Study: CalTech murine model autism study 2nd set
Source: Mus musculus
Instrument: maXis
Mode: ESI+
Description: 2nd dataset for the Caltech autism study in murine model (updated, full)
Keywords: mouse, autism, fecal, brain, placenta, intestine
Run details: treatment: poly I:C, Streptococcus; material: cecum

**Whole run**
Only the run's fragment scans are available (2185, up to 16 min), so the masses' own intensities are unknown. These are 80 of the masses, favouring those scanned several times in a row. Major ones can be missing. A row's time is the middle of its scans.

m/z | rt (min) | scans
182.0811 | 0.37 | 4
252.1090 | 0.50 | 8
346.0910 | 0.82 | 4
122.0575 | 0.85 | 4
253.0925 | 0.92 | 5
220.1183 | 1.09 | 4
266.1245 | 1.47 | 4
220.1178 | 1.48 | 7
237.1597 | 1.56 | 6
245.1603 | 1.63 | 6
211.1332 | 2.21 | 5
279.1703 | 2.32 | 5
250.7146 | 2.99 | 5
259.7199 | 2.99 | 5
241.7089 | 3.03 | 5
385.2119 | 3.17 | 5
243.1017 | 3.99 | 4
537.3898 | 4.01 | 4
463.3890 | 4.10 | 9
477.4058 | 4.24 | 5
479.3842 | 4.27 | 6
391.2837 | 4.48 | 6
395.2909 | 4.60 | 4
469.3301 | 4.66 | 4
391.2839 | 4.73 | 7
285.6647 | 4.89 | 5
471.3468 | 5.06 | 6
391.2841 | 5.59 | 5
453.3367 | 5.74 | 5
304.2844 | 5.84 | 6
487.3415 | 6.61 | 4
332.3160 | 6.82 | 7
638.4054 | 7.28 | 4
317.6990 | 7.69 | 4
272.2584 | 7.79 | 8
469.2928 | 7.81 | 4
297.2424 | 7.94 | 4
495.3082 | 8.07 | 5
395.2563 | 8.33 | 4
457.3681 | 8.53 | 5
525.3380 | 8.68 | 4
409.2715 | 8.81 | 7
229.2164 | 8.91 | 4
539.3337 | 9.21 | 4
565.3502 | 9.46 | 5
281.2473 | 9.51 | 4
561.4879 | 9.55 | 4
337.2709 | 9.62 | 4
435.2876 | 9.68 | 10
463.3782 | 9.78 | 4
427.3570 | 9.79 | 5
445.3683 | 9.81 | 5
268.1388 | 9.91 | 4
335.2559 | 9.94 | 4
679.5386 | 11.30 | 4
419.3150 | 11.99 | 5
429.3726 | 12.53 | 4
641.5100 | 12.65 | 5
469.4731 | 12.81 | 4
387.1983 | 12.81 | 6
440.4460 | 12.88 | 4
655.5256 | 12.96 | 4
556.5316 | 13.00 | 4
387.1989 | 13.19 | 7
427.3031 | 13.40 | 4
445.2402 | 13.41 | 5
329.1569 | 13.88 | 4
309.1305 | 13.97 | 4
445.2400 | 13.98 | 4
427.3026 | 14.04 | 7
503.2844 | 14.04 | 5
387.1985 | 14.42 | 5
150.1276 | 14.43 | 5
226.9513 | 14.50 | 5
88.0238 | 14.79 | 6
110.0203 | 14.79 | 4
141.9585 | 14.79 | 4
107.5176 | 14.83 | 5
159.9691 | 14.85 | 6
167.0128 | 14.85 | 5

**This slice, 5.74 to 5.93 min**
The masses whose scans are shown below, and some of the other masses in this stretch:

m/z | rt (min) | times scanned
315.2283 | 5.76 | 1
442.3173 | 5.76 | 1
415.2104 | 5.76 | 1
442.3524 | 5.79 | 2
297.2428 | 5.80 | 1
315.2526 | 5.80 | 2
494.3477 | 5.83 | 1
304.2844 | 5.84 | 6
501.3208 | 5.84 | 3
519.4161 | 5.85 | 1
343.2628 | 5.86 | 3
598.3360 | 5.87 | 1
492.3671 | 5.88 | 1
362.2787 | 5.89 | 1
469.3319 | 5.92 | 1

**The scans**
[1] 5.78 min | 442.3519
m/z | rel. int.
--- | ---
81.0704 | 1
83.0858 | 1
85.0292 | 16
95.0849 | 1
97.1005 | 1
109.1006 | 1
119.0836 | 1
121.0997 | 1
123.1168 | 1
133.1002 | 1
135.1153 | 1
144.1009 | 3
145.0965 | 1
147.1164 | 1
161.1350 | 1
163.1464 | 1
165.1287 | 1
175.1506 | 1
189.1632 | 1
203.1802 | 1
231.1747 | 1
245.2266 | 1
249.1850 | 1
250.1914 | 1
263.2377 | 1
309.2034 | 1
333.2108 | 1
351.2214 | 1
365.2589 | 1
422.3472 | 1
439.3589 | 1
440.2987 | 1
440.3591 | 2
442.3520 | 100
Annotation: CAR 18:1;O, C25H47NO5, [M+H]+; acylcarnitine by its class-specific fragments.
Fragment ions: 81.0704 = C6H9+ | 83.0858 = C6H11+ | 85.0292 = C4H5O2+ | 95.0849 = C7H11+ | 97.1005 = C7H13+ | 109.1006 = C8H13+ | 123.1168 = C9H15+ | 144.1009 = C7H14NO2+ | 147.1164 = C11H15+ | 165.1287 = C11H17O+ | 203.1802 = C15H23+ | 231.1747 = C16H23O+ | 263.2377 = C18H31O+ (loss of C7H17NO4) | 442.3520 = C25H48NO5+ (precursor)

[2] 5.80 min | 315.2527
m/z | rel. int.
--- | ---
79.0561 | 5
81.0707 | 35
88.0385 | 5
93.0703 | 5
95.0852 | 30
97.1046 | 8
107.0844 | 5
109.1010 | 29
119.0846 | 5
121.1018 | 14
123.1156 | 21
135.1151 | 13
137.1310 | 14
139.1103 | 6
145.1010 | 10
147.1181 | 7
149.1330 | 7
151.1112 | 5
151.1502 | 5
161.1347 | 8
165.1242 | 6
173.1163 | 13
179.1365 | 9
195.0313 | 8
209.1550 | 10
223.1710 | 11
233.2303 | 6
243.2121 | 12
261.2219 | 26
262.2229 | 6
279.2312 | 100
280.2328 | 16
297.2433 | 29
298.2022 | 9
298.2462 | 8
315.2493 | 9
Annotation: Composition C18H35O4+; not identified further. Estimated probability 1.00.
Fragment ions: 81.0707 = C6H9+ | 93.0703 = C7H9+ | 95.0852 = C7H11+ | 109.1010 = C8H13+ | 119.0846 = C9H11+ | 121.1018 = C9H13+ | 145.1010 = C11H13+ | 147.1181 = C11H15+ | 149.1330 = C11H17+ | 151.1112 = C10H15O+ | 173.1163 = C9H17O3+ (loss of C9H18O) | 243.2121 = C18H27+ | 261.2219 = C18H29O+ (loss of 3 H2O) | 279.2312 = C18H31O2+ (loss of 2 H2O) | 297.2433 = C18H33O3+ (loss of H2O)

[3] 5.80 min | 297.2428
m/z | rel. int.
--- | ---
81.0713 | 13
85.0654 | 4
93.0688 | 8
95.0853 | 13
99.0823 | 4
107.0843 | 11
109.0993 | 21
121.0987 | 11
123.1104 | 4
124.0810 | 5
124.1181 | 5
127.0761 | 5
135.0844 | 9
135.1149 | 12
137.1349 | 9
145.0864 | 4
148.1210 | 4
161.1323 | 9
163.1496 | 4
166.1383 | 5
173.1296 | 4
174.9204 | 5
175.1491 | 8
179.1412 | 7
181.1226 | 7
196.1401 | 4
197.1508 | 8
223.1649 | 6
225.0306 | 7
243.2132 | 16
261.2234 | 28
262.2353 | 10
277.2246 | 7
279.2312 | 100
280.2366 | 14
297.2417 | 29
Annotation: Composition C18H33O3+; not identified further. Estimated probability 1.00.
Fragment ions: 81.0713 = C6H9+ | 85.0654 = C5H9O+ | 93.0688 = C7H9+ | 95.0853 = C7H11+ | 127.0761 = C7H11O2+ (loss of C11H22O) | 145.0864 = C7H13O3+ (loss of C11H20) | 161.1323 = C12H17+ | 163.1496 = C12H19+ (loss of C6H14O3) | 181.1226 = C11H17O2+ (loss of C7H16O) | 261.2234 = C18H29O+ (loss of 2 H2O) | 279.2312 = C18H31O2+ (loss of H2O) | 297.2417 = C18H33O3+ (precursor)

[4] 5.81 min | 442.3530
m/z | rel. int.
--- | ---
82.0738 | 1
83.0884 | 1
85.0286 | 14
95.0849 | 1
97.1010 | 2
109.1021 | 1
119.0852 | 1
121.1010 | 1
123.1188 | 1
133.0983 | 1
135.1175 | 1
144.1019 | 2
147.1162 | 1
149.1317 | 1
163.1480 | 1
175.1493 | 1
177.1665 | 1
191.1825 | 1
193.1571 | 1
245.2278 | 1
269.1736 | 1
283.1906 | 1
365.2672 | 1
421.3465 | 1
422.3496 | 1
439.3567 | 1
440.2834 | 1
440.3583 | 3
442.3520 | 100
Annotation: [M+H]+ of CAR 18:1;O, C25H47NO5 (rule-based lipid annotation). Only the carbons, unsaturation and extra oxygens of the chain are known.
Fragment ions: 85.0286 = C4H5O2+ | 95.0849 = C7H11+ | 97.1010 = C7H13+ | 119.0852 = C9H11+ | 121.1010 = C9H13+ | 135.1175 = C10H15+ | 144.1019 = C7H14NO2+ | 147.1162 = C11H15+ | 149.1317 = C11H17+ | 163.1480 = C12H19+ | 269.1736 = C15H25O4+ (loss of C10H23NO) | 283.1906 = C16H27O4+ (loss of C9H21NO) | 365.2672 = C22H37O4+ | 442.3520 = C25H48NO5+ (precursor)

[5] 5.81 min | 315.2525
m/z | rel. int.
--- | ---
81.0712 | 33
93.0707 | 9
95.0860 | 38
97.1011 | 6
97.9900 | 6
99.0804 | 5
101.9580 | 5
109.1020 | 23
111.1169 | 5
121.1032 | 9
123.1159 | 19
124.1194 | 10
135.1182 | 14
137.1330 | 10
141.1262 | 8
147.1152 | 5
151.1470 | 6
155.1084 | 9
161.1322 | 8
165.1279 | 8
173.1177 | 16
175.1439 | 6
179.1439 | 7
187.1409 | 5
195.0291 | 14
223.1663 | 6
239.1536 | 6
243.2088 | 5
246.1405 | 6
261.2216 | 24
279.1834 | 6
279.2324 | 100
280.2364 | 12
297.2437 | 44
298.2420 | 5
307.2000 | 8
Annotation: Composition C18H35O4+; not identified further. Estimated probability 1.00.
Fragment ions: 81.0712 = C6H9+ | 93.0707 = C7H9+ | 95.0860 = C7H11+ | 97.1011 = C7H13+ | 99.0804 = C6H11O+ | 109.1020 = C8H13+ | 111.1169 = C8H15+ | 123.1159 = C9H15+ (loss of C9H20O4) | 135.1182 = C10H15+ | 137.1330 = C10H17+ (loss of C8H18O4) | 161.1322 = C12H17+ | 165.1279 = C11H17O+ | 173.1177 = C9H17O3+ (loss of C9H18O) | 261.2216 = C18H29O+ (loss of 3 H2O) | 279.2324 = C18H31O2+ (loss of 2 H2O) | 297.2437 = C18H33O3+ (loss of H2O)

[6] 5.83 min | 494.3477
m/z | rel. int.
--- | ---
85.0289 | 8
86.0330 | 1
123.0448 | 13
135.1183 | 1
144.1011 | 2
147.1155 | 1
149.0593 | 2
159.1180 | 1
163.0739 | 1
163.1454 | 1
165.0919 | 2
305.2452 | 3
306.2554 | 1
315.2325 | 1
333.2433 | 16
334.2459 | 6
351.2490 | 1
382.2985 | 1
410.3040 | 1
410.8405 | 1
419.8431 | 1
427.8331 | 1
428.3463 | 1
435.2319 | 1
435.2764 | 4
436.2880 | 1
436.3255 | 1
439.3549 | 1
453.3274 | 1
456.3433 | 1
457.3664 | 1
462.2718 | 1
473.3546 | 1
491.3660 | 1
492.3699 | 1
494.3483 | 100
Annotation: [M+H]+ of CAR 21:4;O2, C28H47NO6 (rule-based lipid annotation).
Fragment ions: 85.0289 = C4H5O2+ | 123.0448 = C7H7O2+ | 135.1183 = C10H15+ | 144.1011 = C7H14NO2+ | 149.0593 = C9H9O2+ | 159.1180 = C12H15+ | 165.0919 = C10H13O2+ | 315.2325 = C21H31O2+ (loss of C7H17NO4) | 333.2433 = C21H33O3+ (loss of C7H15NO3) | 410.3040 = C27H40NO2+ | 435.2764 = C25H39O6+ (loss of C3H9N) | 494.3483 = C28H48NO6+ (precursor)

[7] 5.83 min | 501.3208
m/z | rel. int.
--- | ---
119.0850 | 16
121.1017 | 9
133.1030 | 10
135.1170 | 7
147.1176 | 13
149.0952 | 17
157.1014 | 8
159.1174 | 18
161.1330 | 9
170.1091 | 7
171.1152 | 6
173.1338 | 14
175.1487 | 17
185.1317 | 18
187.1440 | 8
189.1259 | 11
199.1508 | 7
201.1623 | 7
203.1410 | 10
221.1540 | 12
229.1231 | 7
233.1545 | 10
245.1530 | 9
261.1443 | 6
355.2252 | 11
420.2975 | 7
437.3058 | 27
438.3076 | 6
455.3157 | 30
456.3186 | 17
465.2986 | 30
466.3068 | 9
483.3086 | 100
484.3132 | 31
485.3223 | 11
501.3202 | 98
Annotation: Composition C30H45O6+; not identified further. Estimated probability 1.00.
Fragment ions: 119.0850 = C9H11+ | 121.1017 = C9H13+ | 135.1170 = C10H15+ | 147.1176 = C11H15+ | 149.0952 = C10H13O+ | 157.1014 = C12H13+ | 159.1174 = C12H15+ | 161.1330 = C12H17+ | 173.1338 = C13H17+ | 175.1487 = C13H19+ | 185.1317 = C14H17+ | 221.1540 = C14H21O2+ | 229.1231 = C15H17O2+ | 233.1545 = C15H21O2+ | 245.1530 = C16H21O2+ | 355.2252 = C23H31O3+ (loss of C7H14O3) | 437.3058 = C29H41O3+ (loss of CH2O2 + H2O) | 455.3157 = C29H43O4+ (loss of CH2O2) | 465.2986 = C30H41O4+ (loss of 2 H2O) | 483.3086 = C30H43O5+ (loss of H2O) | 501.3202 = C30H45O6+ (precursor)

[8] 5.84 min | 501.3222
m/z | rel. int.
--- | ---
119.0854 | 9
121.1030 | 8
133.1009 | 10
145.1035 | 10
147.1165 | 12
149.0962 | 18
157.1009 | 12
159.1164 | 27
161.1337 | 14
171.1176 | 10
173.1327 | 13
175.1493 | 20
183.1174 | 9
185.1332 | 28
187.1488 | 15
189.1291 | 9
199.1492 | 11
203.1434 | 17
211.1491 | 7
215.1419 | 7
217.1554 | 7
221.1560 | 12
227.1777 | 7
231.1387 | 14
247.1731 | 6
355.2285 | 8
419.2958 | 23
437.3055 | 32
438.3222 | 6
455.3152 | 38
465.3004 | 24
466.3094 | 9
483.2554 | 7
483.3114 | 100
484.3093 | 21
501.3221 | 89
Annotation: Composition C30H45O6+; not identified further. Estimated probability 1.00.
Fragment ions: 119.0854 = C9H11+ | 133.1009 = C10H13+ | 147.1165 = C11H15+ | 149.0962 = C10H13O+ | 157.1009 = C12H13+ | 159.1164 = C12H15+ | 161.1337 = C12H17+ | 171.1176 = C13H15+ | 173.1327 = C13H17+ | 175.1493 = C13H19+ | 183.1174 = C14H15+ | 185.1332 = C14H17+ | 187.1488 = C14H19+ | 189.1291 = C13H17O+ | 199.1492 = C15H19+ | 203.1434 = C14H19O+ | 211.1491 = C16H19+ | 215.1419 = C15H19O+ | 231.1387 = C15H19O2+ | 355.2285 = C23H31O3+ (loss of C7H14O3) | 419.2958 = C29H39O2+ | 437.3055 = C29H41O3+ (loss of CH2O2 + H2O) | 455.3152 = C29H43O4+ (loss of CH2O2) | 465.3004 = C30H41O4+ (loss of 2 H2O) | 483.3114 = C30H43O5+ (loss of H2O) | 501.3221 = C30H45O6+ (precursor)

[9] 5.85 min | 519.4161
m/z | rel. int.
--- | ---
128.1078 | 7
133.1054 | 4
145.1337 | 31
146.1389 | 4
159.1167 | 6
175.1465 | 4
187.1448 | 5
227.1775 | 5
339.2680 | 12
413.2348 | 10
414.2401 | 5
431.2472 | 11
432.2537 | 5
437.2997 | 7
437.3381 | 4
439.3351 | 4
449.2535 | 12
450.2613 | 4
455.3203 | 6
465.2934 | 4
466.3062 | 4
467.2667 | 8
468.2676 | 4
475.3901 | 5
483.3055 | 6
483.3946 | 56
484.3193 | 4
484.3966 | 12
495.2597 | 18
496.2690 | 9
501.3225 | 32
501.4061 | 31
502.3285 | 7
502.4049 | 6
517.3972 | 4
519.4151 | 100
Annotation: Ion C31H55N2O4+, likely [M+H]+ of C31H54N2O4; structure open.

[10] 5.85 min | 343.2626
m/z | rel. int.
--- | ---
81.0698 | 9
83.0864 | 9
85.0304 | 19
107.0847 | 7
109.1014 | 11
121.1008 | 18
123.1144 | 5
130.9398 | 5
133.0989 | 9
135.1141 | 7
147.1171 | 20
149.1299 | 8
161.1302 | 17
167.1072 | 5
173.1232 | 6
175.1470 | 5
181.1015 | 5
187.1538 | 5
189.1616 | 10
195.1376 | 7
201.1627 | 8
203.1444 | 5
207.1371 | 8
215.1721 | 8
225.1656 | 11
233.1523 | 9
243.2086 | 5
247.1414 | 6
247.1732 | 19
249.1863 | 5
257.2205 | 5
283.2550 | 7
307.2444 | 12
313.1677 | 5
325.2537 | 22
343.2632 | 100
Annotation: Composition C23H35O2+; not identified further.

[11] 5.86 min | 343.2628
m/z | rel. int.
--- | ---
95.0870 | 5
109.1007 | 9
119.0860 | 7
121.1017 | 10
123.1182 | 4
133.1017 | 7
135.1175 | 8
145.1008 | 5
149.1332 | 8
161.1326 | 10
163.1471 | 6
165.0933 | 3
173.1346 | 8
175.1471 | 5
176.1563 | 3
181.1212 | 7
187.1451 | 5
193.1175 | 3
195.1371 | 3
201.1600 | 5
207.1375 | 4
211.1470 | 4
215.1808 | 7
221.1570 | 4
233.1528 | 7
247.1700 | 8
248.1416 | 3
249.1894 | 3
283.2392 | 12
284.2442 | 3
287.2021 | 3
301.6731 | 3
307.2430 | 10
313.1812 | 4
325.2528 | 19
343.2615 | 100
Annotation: Composition C23H35O2+; not identified further. Estimated probability 1.00.
Fragment ions: 95.0870 = C7H11+ | 109.1007 = C8H13+ | 119.0860 = C9H11+ | 121.1017 = C9H13+ | 123.1182 = C9H15+ | 133.1017 = C10H13+ | 135.1175 = C10H15+ | 145.1008 = C11H13+ (loss of C12H22O2) | 149.1332 = C11H17+ (loss of C12H18O2) | 161.1326 = C12H17+ (loss of C11H18O2) | 163.1471 = C12H19+ (loss of C11H16O2) | 175.1471 = C13H19+ (loss of C10H16O2) | 176.1563 = C13H20+• | 181.1212 = C11H17O2+ (loss of C12H18) | 195.1371 = C12H19O2+ (loss of C11H16) | 207.1375 = C13H19O2+ (loss of C10H16) | 211.1470 = C16H19+ (loss of C7H16O2) | 215.1808 = C16H23+ (loss of C7H12O2) | 233.1528 = C15H21O2+ (loss of C8H14) | 247.1700 = C16H23O2+ (loss of C7H12) | 287.2021 = C19H27O2+ (loss of C4H8) | 307.2430 = C23H31+ (loss of 2 H2O) | 325.2528 = C23H33O+ (loss of H2O) | 343.2615 = C23H35O2+ (precursor)

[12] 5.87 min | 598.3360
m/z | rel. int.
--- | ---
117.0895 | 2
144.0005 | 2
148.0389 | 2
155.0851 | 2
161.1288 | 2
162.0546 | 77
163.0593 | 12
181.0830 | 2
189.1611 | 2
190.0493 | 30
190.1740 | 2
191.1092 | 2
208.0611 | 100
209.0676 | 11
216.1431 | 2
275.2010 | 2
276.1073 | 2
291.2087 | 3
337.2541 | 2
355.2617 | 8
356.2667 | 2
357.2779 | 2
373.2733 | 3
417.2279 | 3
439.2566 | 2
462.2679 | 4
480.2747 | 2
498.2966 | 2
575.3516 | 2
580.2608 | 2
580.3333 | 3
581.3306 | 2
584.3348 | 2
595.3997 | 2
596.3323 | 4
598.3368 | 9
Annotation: Ranked ion formulas (unconfirmed): C27H53NO11P+, score 0.36. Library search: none.

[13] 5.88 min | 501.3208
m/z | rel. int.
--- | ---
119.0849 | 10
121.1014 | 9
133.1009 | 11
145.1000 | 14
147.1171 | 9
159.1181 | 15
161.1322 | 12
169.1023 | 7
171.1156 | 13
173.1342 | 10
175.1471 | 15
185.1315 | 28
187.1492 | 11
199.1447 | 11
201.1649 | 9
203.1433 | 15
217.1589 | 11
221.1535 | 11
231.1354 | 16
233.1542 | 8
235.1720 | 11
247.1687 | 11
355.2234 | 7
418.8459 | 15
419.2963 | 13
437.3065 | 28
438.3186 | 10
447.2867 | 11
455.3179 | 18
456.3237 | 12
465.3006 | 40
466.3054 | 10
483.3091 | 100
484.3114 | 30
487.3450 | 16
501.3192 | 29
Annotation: Composition C30H45O6+; not identified further. Estimated probability 1.00.
Fragment ions: 119.0849 = C9H11+ | 121.1014 = C9H13+ | 133.1009 = C10H13+ | 147.1171 = C11H15+ | 159.1181 = C12H15+ | 161.1322 = C12H17+ | 169.1023 = C13H13+ | 175.1471 = C13H19+ | 185.1315 = C14H17+ | 187.1492 = C14H19+ | 201.1649 = C15H21+ | 203.1433 = C14H19O+ | 217.1589 = C15H21O+ | 221.1535 = C14H21O2+ | 233.1542 = C15H21O2+ | 247.1687 = C16H23O2+ | 419.2963 = C29H39O2+ | 437.3065 = C29H41O3+ (loss of CH2O2 + H2O) | 447.2867 = C30H39O3+ (loss of 3 H2O) | 455.3179 = C29H43O4+ (loss of CH2O2) | 456.3237 = C29H44O4+• | 465.3006 = C30H41O4+ (loss of 2 H2O) | 483.3091 = C30H43O5+ (loss of H2O) | 501.3192 = C30H45O6+ (precursor)

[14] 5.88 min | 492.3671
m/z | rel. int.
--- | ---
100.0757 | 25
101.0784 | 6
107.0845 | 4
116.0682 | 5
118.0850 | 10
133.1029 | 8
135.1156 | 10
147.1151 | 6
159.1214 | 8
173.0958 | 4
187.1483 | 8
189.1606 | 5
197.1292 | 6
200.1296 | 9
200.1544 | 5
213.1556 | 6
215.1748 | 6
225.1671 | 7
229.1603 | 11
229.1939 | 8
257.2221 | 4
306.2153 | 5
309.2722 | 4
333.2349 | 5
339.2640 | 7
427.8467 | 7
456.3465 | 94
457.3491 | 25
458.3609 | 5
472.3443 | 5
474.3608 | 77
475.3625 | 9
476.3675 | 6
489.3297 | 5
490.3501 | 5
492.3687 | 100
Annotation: Ion C29H50NO5+, likely [M+H]+ of C29H49NO5; structure open. Estimated probability 0.81. Class: Steroids and steroid derivatives.
Chance of each structure for C29H49NO5 [M+H]+: CC(CCC(=O)NCCCCC(=O)O)C1CCC2C3CC(O)C4CC(O)CCC4(C)C3CCC12C (in silico) (0.06) | Val-UDCA, CC(C)C(NC(=O)CCC(C)C1CCC2C3C(O)CC4CC(O)CCC4(C)C3CCC12C)C(=O)O (0.04) | something else (0.90)
Fragment ions: 100.0757 = C5H10NO+ | 107.0845 = C8H11+ | 173.0958 = C12H13O+ | 187.1483 = C14H19+ | 200.1296 = C10H18NO3+ | 229.1603 = C16H21O+ | 229.1939 = C17H25+ | 456.3465 = C29H46NO3+ (loss of 2 H2O) | 474.3608 = C29H48NO4+ (loss of H2O) | 492.3687 = C29H50NO5+ (precursor)

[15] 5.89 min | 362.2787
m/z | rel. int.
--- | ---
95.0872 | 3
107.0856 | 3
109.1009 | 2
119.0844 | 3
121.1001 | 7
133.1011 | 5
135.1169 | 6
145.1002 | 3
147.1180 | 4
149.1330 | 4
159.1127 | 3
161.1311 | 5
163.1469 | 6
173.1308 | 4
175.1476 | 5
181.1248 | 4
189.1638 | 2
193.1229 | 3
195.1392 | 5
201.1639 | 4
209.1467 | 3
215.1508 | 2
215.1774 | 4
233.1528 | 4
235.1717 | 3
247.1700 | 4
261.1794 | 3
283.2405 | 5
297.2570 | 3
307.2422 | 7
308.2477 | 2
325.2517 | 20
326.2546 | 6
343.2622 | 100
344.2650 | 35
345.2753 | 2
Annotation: Low-mass fragments fit 135.1169 C10H15+, 133.1011 C10H13+. Formula: undetermined. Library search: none.

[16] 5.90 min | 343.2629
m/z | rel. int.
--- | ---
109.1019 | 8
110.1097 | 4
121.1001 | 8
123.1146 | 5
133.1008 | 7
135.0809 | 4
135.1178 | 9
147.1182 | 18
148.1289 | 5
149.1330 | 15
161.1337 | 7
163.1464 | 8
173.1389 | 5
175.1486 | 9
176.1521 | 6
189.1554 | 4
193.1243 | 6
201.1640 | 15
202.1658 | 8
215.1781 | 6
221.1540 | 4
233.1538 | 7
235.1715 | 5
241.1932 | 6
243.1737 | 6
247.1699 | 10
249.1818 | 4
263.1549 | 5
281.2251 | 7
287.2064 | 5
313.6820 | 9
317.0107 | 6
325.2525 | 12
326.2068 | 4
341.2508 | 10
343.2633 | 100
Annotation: Composition C23H35O2+; not identified further. Estimated probability 0.98.
Fragment ions: 109.1019 = C8H13+ | 133.1008 = C10H13+ | 135.0809 = C9H11O+ | 135.1178 = C10H15+ | 147.1182 = C11H15+ (loss of C12H20O2) | 149.1330 = C11H17+ (loss of C12H18O2) | 161.1337 = C12H17+ (loss of C11H18O2) | 175.1486 = C13H19+ (loss of C10H16O2) | 201.1640 = C15H21+ (loss of C8H14O2) | 215.1781 = C16H23+ (loss of C7H12O2) | 221.1540 = C14H21O2+ (loss of C9H14) | 233.1538 = C15H21O2+ (loss of C8H14) | 235.1715 = C15H23O2+ (loss of C8H12) | 243.1737 = C17H23O+ (loss of C6H12O) | 247.1699 = C16H23O2+ (loss of C7H12) | 281.2251 = C21H29+ (loss of C2H6O2) | 325.2525 = C23H33O+ (loss of H2O) | 343.2633 = C23H35O2+ (precursor)

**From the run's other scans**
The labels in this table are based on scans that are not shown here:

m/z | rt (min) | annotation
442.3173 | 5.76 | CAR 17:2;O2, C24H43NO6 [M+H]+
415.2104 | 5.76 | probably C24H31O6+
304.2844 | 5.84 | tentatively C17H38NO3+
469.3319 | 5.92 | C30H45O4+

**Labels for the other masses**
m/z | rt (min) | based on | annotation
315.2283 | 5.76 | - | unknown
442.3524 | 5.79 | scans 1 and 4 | CAR 18:1;O, C25H47NO5 [M+H]+
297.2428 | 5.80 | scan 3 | C18H33O3+
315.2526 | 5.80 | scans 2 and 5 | C18H35O4+
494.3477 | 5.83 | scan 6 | CAR 21:4;O2, C28H47NO6 [M+H]+
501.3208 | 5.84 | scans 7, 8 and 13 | C30H45O6+
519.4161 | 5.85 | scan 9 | probably C31H54N2O4 [M+H]+
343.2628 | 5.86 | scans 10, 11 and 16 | probably C23H35O2+
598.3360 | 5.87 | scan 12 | unknown
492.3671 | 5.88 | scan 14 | probably C29H49NO5 [M+H]+
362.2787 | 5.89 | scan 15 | unknown